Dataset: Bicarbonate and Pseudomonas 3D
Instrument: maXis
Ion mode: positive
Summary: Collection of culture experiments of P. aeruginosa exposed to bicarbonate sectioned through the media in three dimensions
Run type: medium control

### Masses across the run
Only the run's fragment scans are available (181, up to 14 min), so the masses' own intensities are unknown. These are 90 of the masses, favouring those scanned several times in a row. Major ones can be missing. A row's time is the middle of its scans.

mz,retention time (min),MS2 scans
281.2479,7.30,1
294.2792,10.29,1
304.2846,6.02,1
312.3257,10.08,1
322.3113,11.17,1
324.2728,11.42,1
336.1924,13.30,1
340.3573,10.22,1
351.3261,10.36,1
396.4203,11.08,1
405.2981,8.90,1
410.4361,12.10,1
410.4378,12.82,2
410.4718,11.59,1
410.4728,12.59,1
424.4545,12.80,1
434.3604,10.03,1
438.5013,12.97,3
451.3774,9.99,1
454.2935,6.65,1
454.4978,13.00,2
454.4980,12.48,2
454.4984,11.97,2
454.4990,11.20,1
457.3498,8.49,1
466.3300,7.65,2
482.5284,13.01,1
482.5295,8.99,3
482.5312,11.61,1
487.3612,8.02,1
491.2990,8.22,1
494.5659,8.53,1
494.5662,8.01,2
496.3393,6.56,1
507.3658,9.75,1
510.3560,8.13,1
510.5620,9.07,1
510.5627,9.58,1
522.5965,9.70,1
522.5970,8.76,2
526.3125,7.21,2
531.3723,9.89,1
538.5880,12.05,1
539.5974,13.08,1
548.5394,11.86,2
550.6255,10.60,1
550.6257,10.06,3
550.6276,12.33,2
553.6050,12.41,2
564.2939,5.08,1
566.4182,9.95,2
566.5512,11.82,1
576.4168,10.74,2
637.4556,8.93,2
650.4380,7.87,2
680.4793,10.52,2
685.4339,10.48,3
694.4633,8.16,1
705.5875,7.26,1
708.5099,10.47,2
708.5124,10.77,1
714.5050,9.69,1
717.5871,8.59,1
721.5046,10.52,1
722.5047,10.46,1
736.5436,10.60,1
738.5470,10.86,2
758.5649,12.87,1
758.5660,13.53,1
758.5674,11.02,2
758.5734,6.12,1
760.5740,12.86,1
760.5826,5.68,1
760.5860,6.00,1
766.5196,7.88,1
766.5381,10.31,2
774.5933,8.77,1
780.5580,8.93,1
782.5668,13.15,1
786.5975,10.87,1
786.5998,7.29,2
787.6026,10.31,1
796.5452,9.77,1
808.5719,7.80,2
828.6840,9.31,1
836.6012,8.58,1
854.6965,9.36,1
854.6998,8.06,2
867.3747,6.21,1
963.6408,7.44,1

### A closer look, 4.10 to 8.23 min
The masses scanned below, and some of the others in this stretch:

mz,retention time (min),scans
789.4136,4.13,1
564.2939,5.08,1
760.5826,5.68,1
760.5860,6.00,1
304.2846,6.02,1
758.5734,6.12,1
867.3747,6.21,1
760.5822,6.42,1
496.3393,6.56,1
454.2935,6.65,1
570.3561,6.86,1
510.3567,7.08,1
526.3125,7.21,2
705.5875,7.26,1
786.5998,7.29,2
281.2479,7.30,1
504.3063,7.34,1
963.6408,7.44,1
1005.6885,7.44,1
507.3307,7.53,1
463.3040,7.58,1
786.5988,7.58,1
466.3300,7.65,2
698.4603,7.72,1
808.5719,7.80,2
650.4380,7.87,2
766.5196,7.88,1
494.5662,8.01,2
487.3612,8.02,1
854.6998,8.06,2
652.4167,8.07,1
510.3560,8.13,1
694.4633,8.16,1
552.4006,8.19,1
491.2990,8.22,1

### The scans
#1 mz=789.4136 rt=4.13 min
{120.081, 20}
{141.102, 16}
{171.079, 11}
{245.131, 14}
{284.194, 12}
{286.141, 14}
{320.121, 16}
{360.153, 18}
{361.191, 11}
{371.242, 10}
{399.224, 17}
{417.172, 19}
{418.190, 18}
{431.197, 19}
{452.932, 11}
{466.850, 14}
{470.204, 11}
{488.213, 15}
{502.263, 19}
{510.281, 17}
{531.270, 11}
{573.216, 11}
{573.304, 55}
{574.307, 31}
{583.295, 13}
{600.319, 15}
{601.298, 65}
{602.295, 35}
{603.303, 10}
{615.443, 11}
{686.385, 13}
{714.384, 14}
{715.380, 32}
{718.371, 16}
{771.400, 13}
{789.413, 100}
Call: Precursor loses H2O to 771.400, C2H5NO2 to 714.384. Small ions: 120.081 C8H10N+. Possible markers: 120.081 (phenylalanine immonium).

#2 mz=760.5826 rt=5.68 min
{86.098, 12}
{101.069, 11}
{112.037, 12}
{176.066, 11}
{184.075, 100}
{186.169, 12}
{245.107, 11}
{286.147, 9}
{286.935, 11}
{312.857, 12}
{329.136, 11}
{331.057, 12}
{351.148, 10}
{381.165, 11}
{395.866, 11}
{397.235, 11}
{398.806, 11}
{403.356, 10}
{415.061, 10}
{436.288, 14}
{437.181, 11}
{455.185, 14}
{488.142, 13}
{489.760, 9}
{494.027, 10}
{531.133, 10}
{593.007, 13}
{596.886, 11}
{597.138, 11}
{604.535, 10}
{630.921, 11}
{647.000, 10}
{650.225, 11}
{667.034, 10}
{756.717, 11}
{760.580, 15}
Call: phosphatidylcholine; PC 34:1; C42H82NO8P; [M+H]+.
Peaks: 403.356: C27H47O2+; 760.580: C42H83NO8P+ precursor

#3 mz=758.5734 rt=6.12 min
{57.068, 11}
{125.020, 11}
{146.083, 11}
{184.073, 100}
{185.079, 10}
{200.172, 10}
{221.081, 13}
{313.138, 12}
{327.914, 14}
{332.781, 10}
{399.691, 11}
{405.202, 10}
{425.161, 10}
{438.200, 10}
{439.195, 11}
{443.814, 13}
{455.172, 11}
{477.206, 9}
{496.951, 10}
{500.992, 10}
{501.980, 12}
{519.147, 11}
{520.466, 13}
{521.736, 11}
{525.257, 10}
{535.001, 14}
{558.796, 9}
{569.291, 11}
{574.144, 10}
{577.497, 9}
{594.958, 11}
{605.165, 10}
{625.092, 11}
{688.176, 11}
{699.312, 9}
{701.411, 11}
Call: Lipid: PC 34:2 (C42H80NO8P, [M+H]+). Sum composition; the individual chains are not resolved.
Peaks: 221.081: C12H13O4+; 313.138: C12H26O7P+; 405.202: C19H34O7P+

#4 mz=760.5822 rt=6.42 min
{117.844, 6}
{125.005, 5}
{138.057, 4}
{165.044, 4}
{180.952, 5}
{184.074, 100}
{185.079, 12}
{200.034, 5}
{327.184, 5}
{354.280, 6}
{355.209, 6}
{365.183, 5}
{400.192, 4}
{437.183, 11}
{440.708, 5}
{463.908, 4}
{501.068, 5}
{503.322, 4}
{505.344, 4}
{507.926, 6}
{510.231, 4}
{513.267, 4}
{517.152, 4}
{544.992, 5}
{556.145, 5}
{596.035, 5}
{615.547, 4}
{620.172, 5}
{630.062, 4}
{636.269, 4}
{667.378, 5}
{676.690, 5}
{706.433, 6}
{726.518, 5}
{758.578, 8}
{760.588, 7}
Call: [M+H]+ of PC 34:1, C42H82NO8P (rule-based lipid annotation). Sum composition; the individual chains are not resolved.
Peaks: 180.952: C3H2O7P+; 200.034: C11H6NO3+; 354.280: C24H36NO+; 615.547: C37H76O4P+; 760.588: C42H83NO8P+ precursor

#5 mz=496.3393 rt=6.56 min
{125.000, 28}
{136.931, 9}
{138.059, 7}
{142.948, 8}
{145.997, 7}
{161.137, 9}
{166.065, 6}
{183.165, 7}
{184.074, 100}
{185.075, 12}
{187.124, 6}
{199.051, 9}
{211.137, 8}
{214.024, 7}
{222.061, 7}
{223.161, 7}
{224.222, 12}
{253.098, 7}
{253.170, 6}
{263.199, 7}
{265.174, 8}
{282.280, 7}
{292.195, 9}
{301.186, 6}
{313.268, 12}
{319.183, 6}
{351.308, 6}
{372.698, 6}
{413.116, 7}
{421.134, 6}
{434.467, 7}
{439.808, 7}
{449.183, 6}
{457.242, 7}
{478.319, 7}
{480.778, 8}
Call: Composition C24H51NO7P+; not identified further. Estimated probability 0.99.
Peaks: 125.000: C2H6O4P+; 166.065: C12H8N+; 199.051: C9H12O3P+; 253.098: C13H18O3P+; 263.199: C17H27O2+; 282.280: C18H36NO+

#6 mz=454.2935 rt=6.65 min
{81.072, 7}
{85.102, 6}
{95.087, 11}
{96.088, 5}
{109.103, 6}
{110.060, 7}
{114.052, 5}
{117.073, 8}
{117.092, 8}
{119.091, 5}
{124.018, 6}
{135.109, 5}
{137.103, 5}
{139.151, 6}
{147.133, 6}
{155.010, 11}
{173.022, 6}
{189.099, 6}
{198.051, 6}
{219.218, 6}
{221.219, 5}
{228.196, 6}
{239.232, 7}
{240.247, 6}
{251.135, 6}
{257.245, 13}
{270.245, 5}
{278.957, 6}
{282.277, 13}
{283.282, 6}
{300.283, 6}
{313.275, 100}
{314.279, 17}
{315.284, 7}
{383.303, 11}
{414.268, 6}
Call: lysophosphatidylethanolamine; LPE 16:0; C21H44NO7P; [M+H]+.
Peaks: 85.102: C6H13+; 110.060: C6H8NO+; 155.010: C3H8O5P+; 198.051: C5H13NO5P+; 228.196: C13H26NO2+; 257.245: C16H33O2+; 282.277: C18H36NO+; 313.275: C19H37O3+

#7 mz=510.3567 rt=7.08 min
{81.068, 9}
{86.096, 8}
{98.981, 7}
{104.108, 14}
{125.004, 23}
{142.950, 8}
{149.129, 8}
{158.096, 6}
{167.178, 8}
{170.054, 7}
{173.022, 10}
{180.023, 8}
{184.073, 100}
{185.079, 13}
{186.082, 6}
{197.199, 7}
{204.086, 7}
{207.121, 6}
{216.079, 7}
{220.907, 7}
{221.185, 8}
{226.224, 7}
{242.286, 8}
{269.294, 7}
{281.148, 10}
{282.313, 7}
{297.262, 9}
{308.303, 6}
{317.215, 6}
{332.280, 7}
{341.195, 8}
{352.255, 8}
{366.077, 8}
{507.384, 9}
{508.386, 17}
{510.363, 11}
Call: LPC 17:0, C25H52NO7P, [M+H]+; lysophosphatidylcholine by its class-specific fragments. Branching and the place of the chain on the backbone are not determined.
Peaks: 86.096: C5H12N+; 104.108: C5H14NO+; 158.096: C11H12N+; 167.178: C12H23+; 185.079: C9H13O4+; 282.313: C19H40N+; 332.280: C18H38NO4+

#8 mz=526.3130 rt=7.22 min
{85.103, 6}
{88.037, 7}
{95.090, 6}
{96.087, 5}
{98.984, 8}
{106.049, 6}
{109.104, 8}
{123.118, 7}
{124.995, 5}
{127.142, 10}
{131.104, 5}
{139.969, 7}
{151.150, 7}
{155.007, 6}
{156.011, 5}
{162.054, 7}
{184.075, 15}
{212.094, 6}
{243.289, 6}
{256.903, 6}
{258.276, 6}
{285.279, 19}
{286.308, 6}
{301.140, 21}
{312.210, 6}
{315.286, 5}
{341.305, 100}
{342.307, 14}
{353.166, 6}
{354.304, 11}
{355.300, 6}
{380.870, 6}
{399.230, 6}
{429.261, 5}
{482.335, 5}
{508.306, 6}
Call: Probably LPS 18:0, C24H48NO9P, as [M+H]+. Estimated probability 0.74.
Peaks: 98.984: H4O4P+; 106.049: C3H8NO3+; 123.118: C9H15+; 162.054: C9H8NO2+; 285.279: C18H37O2+; 286.308: C18H40NO+; 301.140: C11H26O7P+; 341.305: C21H41O3+; 399.230: C21H36O5P+; 429.261: C19H42O8P+; 508.306: C24H47NO8P+

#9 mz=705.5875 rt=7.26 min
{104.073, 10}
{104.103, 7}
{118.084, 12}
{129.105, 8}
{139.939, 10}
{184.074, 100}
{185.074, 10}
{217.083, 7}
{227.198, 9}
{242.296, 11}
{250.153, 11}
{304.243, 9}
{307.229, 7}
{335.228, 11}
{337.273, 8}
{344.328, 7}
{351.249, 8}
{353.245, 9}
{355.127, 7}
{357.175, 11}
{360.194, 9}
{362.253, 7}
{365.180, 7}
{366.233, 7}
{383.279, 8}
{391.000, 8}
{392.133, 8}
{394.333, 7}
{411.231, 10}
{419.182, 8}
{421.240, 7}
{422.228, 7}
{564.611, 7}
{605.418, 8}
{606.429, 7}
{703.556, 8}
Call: sphingomyelin; SM 34:0;O2; C39H81N2O6P; [M+H]+. Only the total of carbons and double bonds is known.
Peaks: 337.273: C21H37O3+; 564.611: C38H78NO+

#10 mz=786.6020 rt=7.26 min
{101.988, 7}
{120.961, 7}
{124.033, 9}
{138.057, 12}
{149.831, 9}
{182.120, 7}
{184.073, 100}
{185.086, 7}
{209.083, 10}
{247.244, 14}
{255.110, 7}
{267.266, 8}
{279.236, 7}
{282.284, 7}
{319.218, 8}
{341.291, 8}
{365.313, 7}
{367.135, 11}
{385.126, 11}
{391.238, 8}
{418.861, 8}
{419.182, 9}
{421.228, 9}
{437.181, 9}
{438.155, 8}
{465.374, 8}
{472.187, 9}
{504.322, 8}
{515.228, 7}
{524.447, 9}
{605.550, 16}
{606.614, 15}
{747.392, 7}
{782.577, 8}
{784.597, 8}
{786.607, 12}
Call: Best ion formula, uncertain: C44H85NO8P+. Estimated probability 0.81. Class: Glycerophospholipids.
Peaks: 247.244: C18H31+; 267.266: C18H35O+; 391.238: C23H36O3P+; 524.447: C28H63NO5P+; 605.550: C39H73O4+; 786.607: C44H85NO8P+ precursor

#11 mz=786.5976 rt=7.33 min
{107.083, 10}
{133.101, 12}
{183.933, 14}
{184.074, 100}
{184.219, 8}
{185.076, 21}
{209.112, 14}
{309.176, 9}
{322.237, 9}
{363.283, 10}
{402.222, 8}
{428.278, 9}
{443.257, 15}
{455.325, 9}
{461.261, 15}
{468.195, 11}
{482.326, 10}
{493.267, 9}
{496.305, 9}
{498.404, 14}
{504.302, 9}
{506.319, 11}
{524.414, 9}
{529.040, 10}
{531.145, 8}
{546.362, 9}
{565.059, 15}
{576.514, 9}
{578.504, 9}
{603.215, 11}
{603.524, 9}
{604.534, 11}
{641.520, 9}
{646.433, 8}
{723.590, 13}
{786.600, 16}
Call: Lipid: PC 36:2 (C44H84NO8P, [M+H]+).
Peaks: 133.101: C10H13+; 322.237: C19H32NO3+; 443.257: C23H40O6P+; 455.325: C26H48O4P+; 482.326: C23H49NO7P+; 496.305: C23H47NO8P+; 498.404: C29H57NO3P+; 576.514: C33H71NO4P+; 786.600: C44H85NO8P+ precursor

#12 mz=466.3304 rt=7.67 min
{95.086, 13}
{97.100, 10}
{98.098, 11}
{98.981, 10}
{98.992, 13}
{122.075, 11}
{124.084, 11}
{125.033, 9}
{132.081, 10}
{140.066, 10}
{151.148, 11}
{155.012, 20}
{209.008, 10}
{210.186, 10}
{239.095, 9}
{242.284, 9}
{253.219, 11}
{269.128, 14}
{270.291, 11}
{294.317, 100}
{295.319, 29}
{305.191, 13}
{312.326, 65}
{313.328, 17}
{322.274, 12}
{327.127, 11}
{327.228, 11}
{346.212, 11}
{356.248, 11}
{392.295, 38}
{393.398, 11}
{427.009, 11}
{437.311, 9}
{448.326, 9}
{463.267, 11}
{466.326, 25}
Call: Tentatively the lipid LPE O-18:1 (C23H48NO6P, [M+H]+). Estimated probability 0.62.
Peaks: 95.086: C7H11+; 97.100: C7H13+; 132.081: C9H10N+; 151.148: C11H19+; 210.186: C13H24NO+; 242.284: C16H36N+; 294.317: C20H40N+; 312.326: C20H42NO+; 322.274: C20H36NO2+; 327.228: C15H36O5P+; 466.326: C23H49NO6P+ precursor

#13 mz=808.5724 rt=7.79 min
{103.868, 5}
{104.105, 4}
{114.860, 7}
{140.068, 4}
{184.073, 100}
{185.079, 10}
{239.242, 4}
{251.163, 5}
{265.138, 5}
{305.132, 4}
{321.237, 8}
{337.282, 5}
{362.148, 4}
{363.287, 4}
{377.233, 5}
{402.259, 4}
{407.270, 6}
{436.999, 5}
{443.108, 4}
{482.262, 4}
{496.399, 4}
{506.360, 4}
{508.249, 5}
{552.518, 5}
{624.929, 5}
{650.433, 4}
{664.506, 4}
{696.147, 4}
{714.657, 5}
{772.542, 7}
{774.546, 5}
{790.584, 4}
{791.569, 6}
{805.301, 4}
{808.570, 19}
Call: C42H83NO11P+; most likely C42H82NO11P as [M+H]+. No structure assigned. Estimated probability 0.77. Class: Glycerophospholipids.
Peaks: 251.163: C15H23O3+; 363.287: C23H39O3+; 377.233: C22H33O5+; 402.259: C17H41NO7P+; 496.399: C29H54NO5+; 506.360: C26H53NO6P+; 650.433: C33H65NO9P+; 664.506: C39H71NO5P+; 772.542: C42H79NO9P+; 808.570: C42H83NO11P+ precursor
Chance of each structure: 38% CCCCCCCCCCCCCCCC(=O)OCC(COP(=O)([O-])OCC[N+](C)(C)C)OC(=O)CCCCCCCC1OOC(CCCCCCCC)O1 as [M+H]+; 9% CCCCCCCCCCCCCCCC(=O)OCC(COP(=O)(O)OCC[N+](C)(C)C)OC(=O)CCCCCCCC1OOOC1CCCCCCCC as [M]+; 53% not listed

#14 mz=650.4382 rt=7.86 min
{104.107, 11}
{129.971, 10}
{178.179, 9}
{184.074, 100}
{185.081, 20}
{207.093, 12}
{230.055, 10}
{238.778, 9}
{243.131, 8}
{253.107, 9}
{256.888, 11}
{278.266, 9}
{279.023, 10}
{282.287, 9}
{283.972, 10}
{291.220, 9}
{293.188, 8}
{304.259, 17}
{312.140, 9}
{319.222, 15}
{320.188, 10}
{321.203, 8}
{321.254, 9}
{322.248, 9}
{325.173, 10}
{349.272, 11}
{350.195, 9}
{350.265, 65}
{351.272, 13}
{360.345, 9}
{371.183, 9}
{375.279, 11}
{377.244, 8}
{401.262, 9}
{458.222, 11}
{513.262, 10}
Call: Probably PC 25:1;O, C33H64NO9P, as [M+H]+. Estimated probability 0.73.
Peaks: 104.107: C5H14NO+; 185.081: C9H13O4+; 253.107: C13H17O5+; 321.254: C17H38O3P+; 322.248: C16H37NO3P+; 349.272: C22H37O3+; 350.195: C19H28NO5+; 351.272: C18H39O6+; 360.345: C21H46NO3+; 371.183: C15H32O8P+; 377.244: C19H38O5P+

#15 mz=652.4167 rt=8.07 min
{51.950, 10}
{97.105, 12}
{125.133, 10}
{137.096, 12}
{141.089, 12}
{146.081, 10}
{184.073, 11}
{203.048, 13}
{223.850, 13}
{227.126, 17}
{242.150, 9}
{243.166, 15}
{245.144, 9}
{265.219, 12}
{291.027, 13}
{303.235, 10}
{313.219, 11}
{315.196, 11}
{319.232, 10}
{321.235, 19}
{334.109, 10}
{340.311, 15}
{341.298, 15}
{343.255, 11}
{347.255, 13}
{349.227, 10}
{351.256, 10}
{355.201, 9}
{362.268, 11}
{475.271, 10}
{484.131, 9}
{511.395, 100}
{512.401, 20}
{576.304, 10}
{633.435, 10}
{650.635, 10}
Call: Precursor loses C2H8NO4P to 511.395. Small ions: 146.081 C6H12NO3+, 125.133 C9H17+.

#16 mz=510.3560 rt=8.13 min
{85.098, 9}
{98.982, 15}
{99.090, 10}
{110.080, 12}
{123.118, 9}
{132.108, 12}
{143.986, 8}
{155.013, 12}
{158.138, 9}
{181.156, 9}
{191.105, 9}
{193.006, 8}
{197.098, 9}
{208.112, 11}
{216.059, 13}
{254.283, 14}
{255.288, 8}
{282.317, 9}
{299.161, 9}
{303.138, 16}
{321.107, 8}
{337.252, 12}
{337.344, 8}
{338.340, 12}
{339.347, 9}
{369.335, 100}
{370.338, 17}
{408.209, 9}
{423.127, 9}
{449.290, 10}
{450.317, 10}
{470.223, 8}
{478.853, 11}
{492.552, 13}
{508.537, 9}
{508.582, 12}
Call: [M+H]+ of LPE 20:0, C25H52NO7P (rule-based lipid annotation).
Peaks: 123.118: C9H15+; 191.105: C12H15O2+; 208.112: C15H14N+; 254.283: C17H36N+; 282.317: C19H40N+; 299.161: C12H28O6P+; 337.252: C17H38O4P+; 337.344: C23H45O+; 338.340: C22H44NO+; 369.335: C23H45O3+

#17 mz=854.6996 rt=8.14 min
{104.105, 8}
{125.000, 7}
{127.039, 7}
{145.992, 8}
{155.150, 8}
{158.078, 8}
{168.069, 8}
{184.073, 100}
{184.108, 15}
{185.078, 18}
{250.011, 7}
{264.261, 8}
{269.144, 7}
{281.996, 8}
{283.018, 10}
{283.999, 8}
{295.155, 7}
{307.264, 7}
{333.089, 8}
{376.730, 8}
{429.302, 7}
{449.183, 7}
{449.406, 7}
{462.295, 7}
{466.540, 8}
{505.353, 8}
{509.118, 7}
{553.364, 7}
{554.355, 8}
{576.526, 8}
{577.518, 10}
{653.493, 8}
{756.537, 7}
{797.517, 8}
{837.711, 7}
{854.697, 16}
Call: [M+H]+ of PC O-42:3, C50H96NO7P (rule-based lipid annotation).
Peaks: 125.000: C2H6O4P+; 127.039: C6H7O3+; 184.108: C6H19NO3P+; 250.011: C7H9NO7P+; 307.264: C20H35O2+; 462.295: C23H45NO6P+; 577.518: C37H69O4+; 653.493: C38H70O6P+; 854.697: C50H97NO7P+ precursor

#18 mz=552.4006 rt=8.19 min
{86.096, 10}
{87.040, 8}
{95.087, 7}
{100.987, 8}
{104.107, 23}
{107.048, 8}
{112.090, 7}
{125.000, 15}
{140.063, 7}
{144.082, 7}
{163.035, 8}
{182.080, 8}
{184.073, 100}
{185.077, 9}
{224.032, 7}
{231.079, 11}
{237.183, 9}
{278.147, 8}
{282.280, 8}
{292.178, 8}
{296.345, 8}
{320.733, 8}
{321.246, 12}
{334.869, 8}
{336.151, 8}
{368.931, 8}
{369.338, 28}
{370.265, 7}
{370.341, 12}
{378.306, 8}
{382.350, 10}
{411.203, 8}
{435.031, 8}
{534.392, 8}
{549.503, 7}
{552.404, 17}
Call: Level 3: LPC 20:0 | C28H58NO7P | [M+H]+.
Peaks: 86.096: C5H12N+; 100.987: C3HO4+; 104.107: C5H14NO+; 107.048: C7H7O+; 125.000: C2H6O4P+; 144.082: C10H10N+; 182.080: C9H12NO3+; 224.032: C6H11NO6P+; 237.183: C15H25O2+; 282.280: C18H36NO+; 369.338: C23H45O3+; 534.392: C28H57NO6P+; 552.404: C28H59NO7P+ precursor

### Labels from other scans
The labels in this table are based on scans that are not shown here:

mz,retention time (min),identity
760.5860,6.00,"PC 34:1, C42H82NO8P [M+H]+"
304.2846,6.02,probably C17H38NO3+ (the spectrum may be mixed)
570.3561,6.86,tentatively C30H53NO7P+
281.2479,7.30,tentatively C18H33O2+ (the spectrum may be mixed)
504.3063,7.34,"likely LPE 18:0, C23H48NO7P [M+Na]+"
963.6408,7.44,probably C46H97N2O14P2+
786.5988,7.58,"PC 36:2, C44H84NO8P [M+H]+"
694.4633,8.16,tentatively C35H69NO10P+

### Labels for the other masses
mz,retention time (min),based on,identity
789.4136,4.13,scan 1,not assigned
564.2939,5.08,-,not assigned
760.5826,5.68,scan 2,"PC 34:1, C42H82NO8P [M+H]+"
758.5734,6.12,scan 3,"PC 34:2, C42H80NO8P [M+H]+"
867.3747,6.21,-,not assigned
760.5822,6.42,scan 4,"PC 34:1, C42H82NO8P [M+H]+"
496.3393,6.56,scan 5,C24H51NO7P+
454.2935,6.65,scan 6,"LPE 16:0, C21H44NO7P [M+H]+"
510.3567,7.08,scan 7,"LPC 17:0, C25H52NO7P [M+H]+"
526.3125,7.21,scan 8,"likely LPS 18:0, C24H48NO9P [M+H]+"
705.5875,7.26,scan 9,"SM 34:0;O2, C39H81N2O6P [M+H]+"
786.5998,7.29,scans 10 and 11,"PC 36:2, C44H84NO8P [M+H]+"
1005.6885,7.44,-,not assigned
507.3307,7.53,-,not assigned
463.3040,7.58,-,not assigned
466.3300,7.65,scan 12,"tentatively LPE O-18:1, C23H48NO6P [M+H]+"
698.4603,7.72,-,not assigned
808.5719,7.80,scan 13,probably C42H82NO11P [M+H]+
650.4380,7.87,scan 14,"likely PC 25:1;O, C33H64NO9P [M+H]+"
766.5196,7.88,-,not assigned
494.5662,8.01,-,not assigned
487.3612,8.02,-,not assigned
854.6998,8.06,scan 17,"PC O-42:3, C50H96NO7P [M+H]+"
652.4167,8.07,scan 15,not assigned
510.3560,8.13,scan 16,"LPE 20:0, C25H52NO7P [M+H]+"
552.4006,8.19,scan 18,"LPC 20:0, C28H58NO7P [M+H]+"
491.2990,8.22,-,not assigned